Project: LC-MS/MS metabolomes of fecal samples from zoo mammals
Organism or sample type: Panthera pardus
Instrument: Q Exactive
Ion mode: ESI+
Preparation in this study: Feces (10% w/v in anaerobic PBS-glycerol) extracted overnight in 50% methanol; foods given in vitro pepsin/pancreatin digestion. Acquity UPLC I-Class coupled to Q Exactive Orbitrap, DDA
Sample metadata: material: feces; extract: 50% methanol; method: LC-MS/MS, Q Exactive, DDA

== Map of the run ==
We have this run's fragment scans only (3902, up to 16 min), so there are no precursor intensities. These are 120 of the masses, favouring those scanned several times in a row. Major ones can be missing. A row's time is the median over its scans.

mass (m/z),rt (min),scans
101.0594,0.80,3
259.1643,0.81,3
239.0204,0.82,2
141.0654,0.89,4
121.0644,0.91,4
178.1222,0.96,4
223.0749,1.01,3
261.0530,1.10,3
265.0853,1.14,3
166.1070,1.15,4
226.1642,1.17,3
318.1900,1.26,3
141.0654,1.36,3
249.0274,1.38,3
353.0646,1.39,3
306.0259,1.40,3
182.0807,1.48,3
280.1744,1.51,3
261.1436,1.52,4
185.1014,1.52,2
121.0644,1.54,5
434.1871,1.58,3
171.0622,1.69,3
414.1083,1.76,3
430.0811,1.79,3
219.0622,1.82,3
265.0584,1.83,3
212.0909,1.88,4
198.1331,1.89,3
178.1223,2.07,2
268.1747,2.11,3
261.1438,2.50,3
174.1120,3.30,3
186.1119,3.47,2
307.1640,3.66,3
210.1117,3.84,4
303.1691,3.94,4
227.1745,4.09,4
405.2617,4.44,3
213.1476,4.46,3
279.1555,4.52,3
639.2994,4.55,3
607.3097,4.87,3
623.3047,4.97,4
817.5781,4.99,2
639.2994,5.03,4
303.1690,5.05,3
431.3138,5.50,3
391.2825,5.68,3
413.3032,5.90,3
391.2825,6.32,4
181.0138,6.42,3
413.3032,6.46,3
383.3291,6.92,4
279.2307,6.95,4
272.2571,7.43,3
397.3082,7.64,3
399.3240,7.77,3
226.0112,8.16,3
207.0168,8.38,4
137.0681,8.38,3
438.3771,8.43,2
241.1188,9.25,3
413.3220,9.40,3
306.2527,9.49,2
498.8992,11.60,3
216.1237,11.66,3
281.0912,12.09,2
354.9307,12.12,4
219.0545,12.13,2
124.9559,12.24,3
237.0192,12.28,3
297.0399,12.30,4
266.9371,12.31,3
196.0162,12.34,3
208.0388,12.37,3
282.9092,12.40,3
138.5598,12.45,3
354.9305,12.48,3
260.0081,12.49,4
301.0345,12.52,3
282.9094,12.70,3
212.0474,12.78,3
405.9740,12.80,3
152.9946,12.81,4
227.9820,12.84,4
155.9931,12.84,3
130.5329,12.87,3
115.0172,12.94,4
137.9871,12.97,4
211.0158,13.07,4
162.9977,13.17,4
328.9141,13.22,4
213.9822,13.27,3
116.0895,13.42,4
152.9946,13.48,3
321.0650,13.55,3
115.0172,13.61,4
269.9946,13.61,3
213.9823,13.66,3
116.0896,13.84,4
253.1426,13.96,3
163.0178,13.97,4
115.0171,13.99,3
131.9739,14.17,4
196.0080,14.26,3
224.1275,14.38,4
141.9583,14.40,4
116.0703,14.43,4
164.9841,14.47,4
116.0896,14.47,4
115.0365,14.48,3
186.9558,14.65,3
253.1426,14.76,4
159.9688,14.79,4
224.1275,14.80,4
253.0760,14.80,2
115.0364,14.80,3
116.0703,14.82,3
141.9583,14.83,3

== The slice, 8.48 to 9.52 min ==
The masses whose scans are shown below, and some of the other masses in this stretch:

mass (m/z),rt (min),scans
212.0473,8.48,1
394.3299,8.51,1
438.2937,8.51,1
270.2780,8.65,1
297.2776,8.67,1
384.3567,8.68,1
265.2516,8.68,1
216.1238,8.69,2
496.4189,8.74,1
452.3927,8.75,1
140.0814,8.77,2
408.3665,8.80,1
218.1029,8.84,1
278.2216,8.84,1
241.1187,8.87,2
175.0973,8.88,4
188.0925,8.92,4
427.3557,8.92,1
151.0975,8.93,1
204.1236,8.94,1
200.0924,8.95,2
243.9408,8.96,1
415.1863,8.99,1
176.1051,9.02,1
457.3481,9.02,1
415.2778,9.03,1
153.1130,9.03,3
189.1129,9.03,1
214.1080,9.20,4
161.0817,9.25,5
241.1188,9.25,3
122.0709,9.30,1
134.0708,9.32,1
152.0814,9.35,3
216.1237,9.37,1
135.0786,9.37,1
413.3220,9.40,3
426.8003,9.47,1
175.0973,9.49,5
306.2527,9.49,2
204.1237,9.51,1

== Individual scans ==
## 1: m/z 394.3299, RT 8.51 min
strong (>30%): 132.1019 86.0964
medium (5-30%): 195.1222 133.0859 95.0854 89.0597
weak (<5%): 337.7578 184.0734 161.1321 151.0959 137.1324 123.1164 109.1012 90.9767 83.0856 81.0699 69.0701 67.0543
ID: A weak lead: FA 18:2 amide of leucine, C24H43NO3, [M+H]+.
Annotated peaks: 132.1019: C6H14NO2+; 123.1164: C9H15+; 95.0854: C7H11+; 86.0964: C5H12N+

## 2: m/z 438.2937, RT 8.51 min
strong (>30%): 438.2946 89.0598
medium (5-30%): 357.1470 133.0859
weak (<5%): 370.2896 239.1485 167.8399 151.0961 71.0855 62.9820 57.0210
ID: Comes out with scan 1, and the two masses fit one molecule, C24H43NO3, as [M+H]+ there and [M+2Na-H]+ here. From this scan alone: Small ions: 133.0859 C6H13O3+, 89.0598 C4H9O2+, 71.0855 C5H11+. Often a marker: 133.0859 (polyethylene glycol unit), 89.0598 (polyethylene glycol unit); isomers are possible.

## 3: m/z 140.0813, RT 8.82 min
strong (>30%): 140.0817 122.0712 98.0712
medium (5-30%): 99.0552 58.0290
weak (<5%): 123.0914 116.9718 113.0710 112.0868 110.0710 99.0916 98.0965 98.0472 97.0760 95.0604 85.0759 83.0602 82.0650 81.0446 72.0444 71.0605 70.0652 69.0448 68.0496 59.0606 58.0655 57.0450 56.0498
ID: The ion is C6H10N3O+.
Annotated peaks: 140.0817: precursor; 122.0712: C6H8N3+ (H2O lost); 99.0552: C4H7N2O+ (C2H3N lost); 98.0712: C4H8N3+ (C2H2O lost); 97.0760: C5H9N2+ (HNCO lost); 71.0605: C3H7N2+ (C3H3NO lost); 58.0290: C2H4NO+ (C4H6N2 lost); 56.0498: C3H6N+ (C3H4N2O lost)

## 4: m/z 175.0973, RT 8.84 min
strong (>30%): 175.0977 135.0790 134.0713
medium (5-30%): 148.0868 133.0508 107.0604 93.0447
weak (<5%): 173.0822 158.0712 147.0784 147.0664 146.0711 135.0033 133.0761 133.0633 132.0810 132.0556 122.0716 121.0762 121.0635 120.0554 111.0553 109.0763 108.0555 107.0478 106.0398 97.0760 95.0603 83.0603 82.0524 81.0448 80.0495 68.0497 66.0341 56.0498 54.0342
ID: The ion is C9H11N4+.
Annotated peaks: 175.0977: precursor; 158.0712: C9H8N3+ (NH3 lost); 148.0868: C8H10N3+ (HCN lost); 147.0664: C7H7N4+ (C2H4 lost); 135.0790: C7H9N3+•; 134.0713: C7H8N3+ (C2H3N lost); 133.0761: C8H9N2+ (CH2N2 lost); 133.0633: C7H7N3+•; 133.0508: C6H5N4+ (C3H6 lost); 132.0556: C7H6N3+ (C2H5N lost); 122.0716: C6H8N3+ (C3H3N lost); 120.0554: C6H6N3+ (C3H5N lost); 108.0555: C5H6N3+ (C4H5N lost); 107.0604: C6H7N2+ (C3H4N2 lost); 95.0603: C5H7N2+ (C4H4N2 lost); 93.0447: C5H5N2+ (C4H6N2 lost); 83.0603: C4H7N2+ (C5H4N2 lost); 81.0448: C4H5N2+ (C5H6N2 lost)

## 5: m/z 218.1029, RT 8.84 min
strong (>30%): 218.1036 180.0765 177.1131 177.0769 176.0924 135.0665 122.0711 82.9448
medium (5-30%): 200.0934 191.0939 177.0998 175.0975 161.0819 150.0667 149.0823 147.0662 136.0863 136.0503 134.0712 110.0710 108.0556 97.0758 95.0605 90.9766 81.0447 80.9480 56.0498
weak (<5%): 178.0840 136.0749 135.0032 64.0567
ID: The ion is C10H12N5O+. This ion alone may not settle the call.
Annotated peaks: 218.1036: precursor; 200.0934: C10H10N5+ (H2O lost); 177.0769: C8H9N4O+ (C2H3N lost); 176.0924: C8H10N5+ (C2H2O lost); 175.0975: C9H11N4+ (HNCO lost); 161.0819: C8H9N4+ (C2H3NO lost); 150.0667: C7H8N3O+ (C3H4N2 lost); 149.0823: C7H9N4+ (C3H3NO lost); 147.0662: C7H7N4+ (C3H5NO lost); 136.0863: C7H10N3+ (C3H2N2O lost); 136.0749: C8H10NO+ (C2H2N4 lost); 136.0503: C6H6N3O+ (C4H6N2 lost); 135.0665: C6H7N4+ (C4H5NO lost); 134.0712: C7H8N3+ (C3H4N2O lost); 122.0711: C6H8N3+ (C4H4N2O lost); 110.0710: C5H8N3+; 108.0556: C5H6N3+; 97.0758: C5H9N2+; 95.0605: C5H7N2+; 81.0447: C4H5N2+; 56.0498: C3H6N+

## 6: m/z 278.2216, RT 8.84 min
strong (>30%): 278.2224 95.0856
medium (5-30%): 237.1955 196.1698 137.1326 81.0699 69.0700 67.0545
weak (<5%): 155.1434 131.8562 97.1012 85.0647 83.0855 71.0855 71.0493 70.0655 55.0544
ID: The ion is C16H28N3O+.
Annotated peaks: 278.2224: precursor; 237.1955: C14H25N2O+ (C2H3N lost); 196.1698: C12H22NO+ (C4H6N2 lost); 155.1434: C10H19O+; 137.1326: C10H17+; 97.1012: C7H13+; 95.0856: C7H11+; 85.0647: C5H9O+; 83.0855: C6H11+; 81.0699: C6H9+; 71.0855: C5H11+; 71.0493: C4H7O+; 70.0655: C4H8N+; 69.0700: C5H9+; 67.0545: C5H7+; 55.0544: C4H7+

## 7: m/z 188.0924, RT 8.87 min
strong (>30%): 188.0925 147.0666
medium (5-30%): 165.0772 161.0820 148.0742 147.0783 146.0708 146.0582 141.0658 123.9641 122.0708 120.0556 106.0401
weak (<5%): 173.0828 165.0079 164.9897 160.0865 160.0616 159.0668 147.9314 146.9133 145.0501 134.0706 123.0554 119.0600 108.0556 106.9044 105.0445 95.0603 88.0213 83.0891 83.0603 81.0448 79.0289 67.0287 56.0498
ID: The ion is C9H10N5+.
Annotated peaks: 188.0925: precursor; 161.0820: C8H9N4+ (HCN lost); 148.0742: C7H8N4+•; 147.0783: C8H9N3+•; 147.0666: C7H7N4+ (C2H3N lost); 146.0708: C8H8N3+ (CH2N2 lost); 146.0582: C7H6N4+•; 122.0708: C6H8N3+ (C3H2N2 lost); 120.0556: C6H6N3+ (C3H4N2 lost); 106.0401: C5H4N3+ (C4H6N2 lost); 81.0448: C4H5N2+

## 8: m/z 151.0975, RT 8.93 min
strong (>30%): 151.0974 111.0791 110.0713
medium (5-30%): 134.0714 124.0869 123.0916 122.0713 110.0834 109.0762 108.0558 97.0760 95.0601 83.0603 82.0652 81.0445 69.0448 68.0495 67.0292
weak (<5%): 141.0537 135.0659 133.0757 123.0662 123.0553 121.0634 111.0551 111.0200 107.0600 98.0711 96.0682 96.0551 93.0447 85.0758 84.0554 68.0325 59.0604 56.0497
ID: The ion is C7H11N4+.
Annotated peaks: 151.0974: precursor; 134.0714: C7H8N3+ (NH3 lost); 124.0869: C6H10N3+ (HCN lost); 123.0662: C5H7N4+ (C2H4 lost); 122.0713: C6H8N3+ (CH3N lost); 110.0713: C5H8N3+ (C2H3N lost); 109.0762: C6H9N2+ (CH2N2 lost); 108.0558: C5H6N3+ (C2H5N lost); 107.0600: C6H7N2+ (CH4N2 lost); 97.0760: C5H9N2+ (C2H2N2 lost); 95.0601: C5H7N2+ (C2H4N2 lost); 84.0554: C3H6N3+ (C4H5N lost); 83.0603: C4H7N2+ (C3H4N2 lost); 82.0652: C5H8N+ (C2H3N3 lost); 81.0445: C4H5N2+ (C3H6N2 lost); 69.0448: C3H5N2+ (C4H6N2 lost); 68.0495: C4H6N+ (C3H5N3 lost); 67.0292: C3H3N2+ (C4H8N2 lost); 56.0497: C3H6N+ (C4H5N3 lost)

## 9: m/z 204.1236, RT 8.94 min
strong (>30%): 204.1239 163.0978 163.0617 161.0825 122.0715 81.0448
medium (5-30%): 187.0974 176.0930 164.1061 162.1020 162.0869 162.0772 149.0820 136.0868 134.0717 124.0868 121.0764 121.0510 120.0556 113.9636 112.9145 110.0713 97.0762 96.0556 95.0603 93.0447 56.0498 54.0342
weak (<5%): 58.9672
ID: The ion is C10H14N5+.
Annotated peaks: 204.1239: precursor; 187.0974: C10H11N4+ (NH3 lost); 176.0930: C8H10N5+ (C2H4 lost); 163.0978: C8H11N4+ (C2H3N lost); 162.1020: C9H12N3+ (CH2N2 lost); 162.0772: C7H8N5+ (C3H6 lost); 161.0825: C8H9N4+ (C2H5N lost); 149.0820: C7H9N4+ (C3H5N lost); 136.0868: C7H10N3+ (C3H4N2 lost); 134.0717: C7H8N3+ (C3H6N2 lost); 124.0868: C6H10N3+ (C4H4N2 lost); 122.0715: C6H8N3+ (C4H6N2 lost); 121.0764: C7H9N2+ (C3H5N3 lost); 121.0510: C5H5N4+ (C5H9N lost); 120.0556: C6H6N3+ (C4H8N2 lost); 110.0713: C5H8N3+ (C5H6N2 lost); 97.0762: C5H9N2+; 96.0556: C4H6N3+; 95.0603: C5H7N2+; 93.0447: C5H5N2+; 81.0448: C4H5N2+; 56.0498: C3H6N+; 54.0342: C3H4N+

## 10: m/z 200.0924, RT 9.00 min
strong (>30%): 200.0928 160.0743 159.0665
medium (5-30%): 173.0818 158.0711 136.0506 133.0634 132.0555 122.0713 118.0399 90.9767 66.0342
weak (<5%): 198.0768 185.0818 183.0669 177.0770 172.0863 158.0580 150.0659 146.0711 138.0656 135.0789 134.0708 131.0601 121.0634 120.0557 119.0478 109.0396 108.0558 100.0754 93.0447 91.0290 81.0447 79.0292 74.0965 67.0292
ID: The ion is C10H10N5+.
Annotated peaks: 200.0928: precursor; 173.0818: C9H9N4+ (HCN lost); 160.0743: C8H8N4+•; 159.0665: C8H7N4+ (C2H3N lost); 158.0711: C9H8N3+ (CH2N2 lost); 133.0634: C7H7N3+•; 132.0555: C7H6N3+ (C3H4N2 lost); 122.0713: C6H8N3+ (C4H2N2 lost); 118.0399: C6H4N3+ (C4H6N2 lost); 81.0447: C4H5N2+; 66.0342: C4H4N+

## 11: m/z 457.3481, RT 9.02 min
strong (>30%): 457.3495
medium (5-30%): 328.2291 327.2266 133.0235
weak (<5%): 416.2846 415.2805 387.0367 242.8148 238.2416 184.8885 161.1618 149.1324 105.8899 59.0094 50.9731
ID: The ion is C24H50NaO6+. This ion alone may not settle the call.

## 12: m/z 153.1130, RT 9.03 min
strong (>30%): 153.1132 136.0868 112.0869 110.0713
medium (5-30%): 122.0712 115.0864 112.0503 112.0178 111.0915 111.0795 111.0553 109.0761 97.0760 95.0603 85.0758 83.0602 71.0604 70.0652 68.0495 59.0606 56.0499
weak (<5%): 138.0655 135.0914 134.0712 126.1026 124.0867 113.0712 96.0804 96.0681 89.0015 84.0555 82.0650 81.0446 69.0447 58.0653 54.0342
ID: The ion is C7H13N4+.
Annotated peaks: 153.1132: precursor; 136.0868: C7H10N3+ (NH3 lost); 126.1026: C6H12N3+ (HCN lost); 124.0867: C6H10N3+ (CH3N lost); 122.0712: C6H8N3+ (CH5N lost); 112.0869: C5H10N3+ (C2H3N lost); 111.0915: C6H11N2+ (CH2N2 lost); 110.0713: C5H8N3+ (C2H5N lost); 109.0761: C6H9N2+ (CH4N2 lost); 97.0760: C5H9N2+ (C2H4N2 lost); 95.0603: C5H7N2+ (C2H6N2 lost); 85.0758: C4H9N2+ (C3H4N2 lost); 83.0602: C4H7N2+ (C3H6N2 lost); 81.0446: C4H5N2+ (C3H8N2 lost); 71.0604: C3H7N2+ (C4H6N2 lost); 70.0652: C4H8N+ (C3H5N3 lost); 69.0447: C3H5N2+ (C4H8N2 lost); 68.0495: C4H6N+ (C3H7N3 lost); 59.0606: C2H7N2+ (C5H6N2 lost); 56.0499: C3H6N+ (C4H7N3 lost)

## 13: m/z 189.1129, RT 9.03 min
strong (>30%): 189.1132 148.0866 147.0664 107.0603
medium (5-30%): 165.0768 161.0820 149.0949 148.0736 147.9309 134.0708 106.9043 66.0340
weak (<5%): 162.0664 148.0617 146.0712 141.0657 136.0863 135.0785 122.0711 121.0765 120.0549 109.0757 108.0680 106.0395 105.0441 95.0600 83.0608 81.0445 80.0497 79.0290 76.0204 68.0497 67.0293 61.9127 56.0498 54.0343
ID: The ion is C10H13N4+.
Annotated peaks: 189.1132: precursor; 161.0820: C8H9N4+ (C2H4 lost); 148.0866: C8H10N3+ (C2H3N lost); 148.0736: C7H8N4+•; 147.0664: C7H7N4+ (C3H6 lost); 134.0708: C7H8N3+ (C3H5N lost); 107.0603: C6H7N2+ (C4H6N2 lost); 66.0340: C4H4N+

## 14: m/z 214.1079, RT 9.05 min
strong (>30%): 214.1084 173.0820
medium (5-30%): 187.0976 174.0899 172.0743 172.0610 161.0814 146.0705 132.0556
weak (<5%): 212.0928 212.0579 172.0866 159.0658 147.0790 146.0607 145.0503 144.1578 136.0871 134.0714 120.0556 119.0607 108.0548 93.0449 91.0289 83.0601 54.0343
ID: The ion is C11H12N5+.
Annotated peaks: 214.1084: precursor; 187.0976: C10H11N4+ (HCN lost); 174.0899: C9H10N4+•; 173.0820: C9H9N4+ (C2H3N lost); 172.0610: C8H6N5+ (C3H6 lost); 161.0814: C8H9N4+ (C3H3N lost); 146.0705: C8H8N3+ (C3H4N2 lost); 134.0714: C7H8N3+ (C4H4N2 lost); 132.0556: C7H6N3+ (C4H6N2 lost)

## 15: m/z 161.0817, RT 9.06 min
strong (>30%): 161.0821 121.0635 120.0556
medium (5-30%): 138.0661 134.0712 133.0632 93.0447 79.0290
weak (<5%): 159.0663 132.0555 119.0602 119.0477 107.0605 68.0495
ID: The ion is C8H9N4+.
Annotated peaks: 161.0821: precursor; 134.0712: C7H8N3+ (HCN lost); 121.0635: C6H7N3+•; 120.0556: C6H6N3+ (C2H3N lost); 93.0447: C5H5N2+ (C3H4N2 lost); 79.0290: C4H3N2+ (C4H6N2 lost)

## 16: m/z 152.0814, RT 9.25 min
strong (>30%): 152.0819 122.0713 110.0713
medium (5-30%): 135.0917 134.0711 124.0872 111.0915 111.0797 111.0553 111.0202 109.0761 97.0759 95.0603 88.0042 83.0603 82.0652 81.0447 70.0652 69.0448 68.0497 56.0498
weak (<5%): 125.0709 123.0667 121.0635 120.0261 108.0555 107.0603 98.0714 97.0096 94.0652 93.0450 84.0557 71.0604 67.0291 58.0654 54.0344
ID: The ion is C7H10N3O+.
Annotated peaks: 152.0819: precursor; 134.0711: C7H8N3+ (H2O lost); 124.0872: C6H10N3+ (CO lost); 122.0713: C6H8N3+ (CH2O lost); 111.0553: C5H7N2O+ (C2H3N lost); 110.0713: C5H8N3+ (C2H2O lost); 109.0761: C6H9N2+ (HNCO lost); 98.0714: C4H8N3+ (C3H2O lost); 97.0759: C5H9N2+ (C2HNO lost); 95.0603: C5H7N2+ (C2H3NO lost); 94.0652: C6H8N+ (CH2N2O lost); 93.0450: C5H5N2+ (C2H5NO lost); 84.0557: C3H6N3+ (C4H4O lost); 83.0603: C4H7N2+ (C3H3NO lost); 82.0652: C5H8N+ (C2H2N2O lost); 81.0447: C4H5N2+ (C3H5NO lost); 70.0652: C4H8N+ (C3H2N2O lost); 69.0448: C3H5N2+ (C4H5NO lost); 68.0497: C4H6N+ (C3H4N2O lost); 58.0654: C3H8N+ (C4H2N2O lost); 56.0498: C3H6N+ (C4H4N2O lost); 54.0344: C3H4N+ (C4H6N2O lost)

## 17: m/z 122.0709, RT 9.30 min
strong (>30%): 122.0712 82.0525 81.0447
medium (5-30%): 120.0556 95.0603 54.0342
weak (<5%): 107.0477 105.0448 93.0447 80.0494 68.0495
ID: The ion is C6H8N3+.
Annotated peaks: 122.0712: precursor; 95.0603: C5H7N2+ (HCN lost); 81.0447: C4H5N2+ (C2H3N lost); 68.0495: C4H6N+ (C2H2N2 lost); 54.0342: C3H4N+ (C3H4N2 lost)

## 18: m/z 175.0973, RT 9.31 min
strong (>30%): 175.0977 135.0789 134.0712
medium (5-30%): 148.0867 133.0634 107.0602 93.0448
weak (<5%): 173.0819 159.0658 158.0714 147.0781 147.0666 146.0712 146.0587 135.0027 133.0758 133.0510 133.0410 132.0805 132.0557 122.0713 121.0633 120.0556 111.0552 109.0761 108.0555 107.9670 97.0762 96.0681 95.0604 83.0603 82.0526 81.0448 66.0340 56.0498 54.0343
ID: The ion is C9H11N4+.
Annotated peaks: 175.0977: precursor; 148.0867: C8H10N3+ (HCN lost); 147.0666: C7H7N4+ (C2H4 lost); 135.0789: C7H9N3+•; 134.0712: C7H8N3+ (C2H3N lost); 133.0634: C7H7N3+•; 133.0510: C6H5N4+ (C3H6 lost); 132.0557: C7H6N3+ (C2H5N lost); 122.0713: C6H8N3+ (C3H3N lost); 120.0556: C6H6N3+ (C3H5N lost); 108.0555: C5H6N3+ (C4H5N lost); 107.0602: C6H7N2+ (C3H4N2 lost); 93.0448: C5H5N2+ (C4H6N2 lost); 83.0603: C4H7N2+ (C5H4N2 lost); 81.0448: C4H5N2+ (C5H6N2 lost)

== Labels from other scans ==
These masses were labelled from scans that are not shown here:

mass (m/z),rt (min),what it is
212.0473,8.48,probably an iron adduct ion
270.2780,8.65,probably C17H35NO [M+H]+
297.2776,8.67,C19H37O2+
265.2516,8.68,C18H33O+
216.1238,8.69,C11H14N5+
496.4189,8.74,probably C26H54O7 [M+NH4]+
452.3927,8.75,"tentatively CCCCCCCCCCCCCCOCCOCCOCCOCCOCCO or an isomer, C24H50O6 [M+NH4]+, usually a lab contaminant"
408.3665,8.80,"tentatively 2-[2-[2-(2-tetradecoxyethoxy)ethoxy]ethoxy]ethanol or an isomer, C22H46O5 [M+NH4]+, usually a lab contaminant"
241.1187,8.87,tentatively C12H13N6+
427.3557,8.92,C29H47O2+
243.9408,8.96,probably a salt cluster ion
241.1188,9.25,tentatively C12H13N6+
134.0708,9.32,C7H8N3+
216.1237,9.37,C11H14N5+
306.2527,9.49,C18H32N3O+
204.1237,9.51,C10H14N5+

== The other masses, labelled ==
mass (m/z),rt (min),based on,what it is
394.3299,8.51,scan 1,"tentatively FA 18:2 amide of leucine, C24H43NO3 [M+H]+"
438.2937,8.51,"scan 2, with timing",probably [M+2Na-H]+ of the molecule that gives 394.3299 (tentatively FA 18:2 amide of leucine)
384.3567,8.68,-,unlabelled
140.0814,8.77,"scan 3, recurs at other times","C6H10N3O+ (perhaps background, or a peak's tail)"
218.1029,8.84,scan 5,probably C10H12N5O+
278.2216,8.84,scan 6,C16H28N3O+
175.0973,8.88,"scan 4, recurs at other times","C9H11N4+ (perhaps background, or a peak's tail)"
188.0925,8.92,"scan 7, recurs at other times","C9H10N5+ (perhaps background, or a peak's tail)"
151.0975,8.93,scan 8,C7H11N4+
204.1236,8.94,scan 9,C10H14N5+
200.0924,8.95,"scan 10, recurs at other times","C10H10N5+ (perhaps background, or a peak's tail)"
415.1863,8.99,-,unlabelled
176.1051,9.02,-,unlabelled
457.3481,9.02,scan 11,probably C24H50NaO6+
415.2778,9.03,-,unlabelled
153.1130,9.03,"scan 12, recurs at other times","C7H13N4+ (perhaps background, or a peak's tail)"
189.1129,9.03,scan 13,C10H13N4+
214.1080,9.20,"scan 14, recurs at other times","C11H12N5+ (perhaps background, or a peak's tail)"
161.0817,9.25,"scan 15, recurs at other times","C8H9N4+ (perhaps background, or a peak's tail)"
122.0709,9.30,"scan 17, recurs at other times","C6H8N3+ (perhaps background, or a peak's tail)"
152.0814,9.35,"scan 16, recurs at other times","C7H10N3O+ (perhaps background, or a peak's tail)"
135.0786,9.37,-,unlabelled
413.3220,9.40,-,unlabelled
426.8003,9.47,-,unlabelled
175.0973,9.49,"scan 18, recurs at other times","C9H11N4+ (perhaps background, or a peak's tail)"

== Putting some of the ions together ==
- At 8.51 min, 2 masses probably come from one molecule, tentatively FA 18:2 amide of leucine (C24H43NO3): 394.3299 [M+H]+ and 438.2937 [M+2Na-H]+.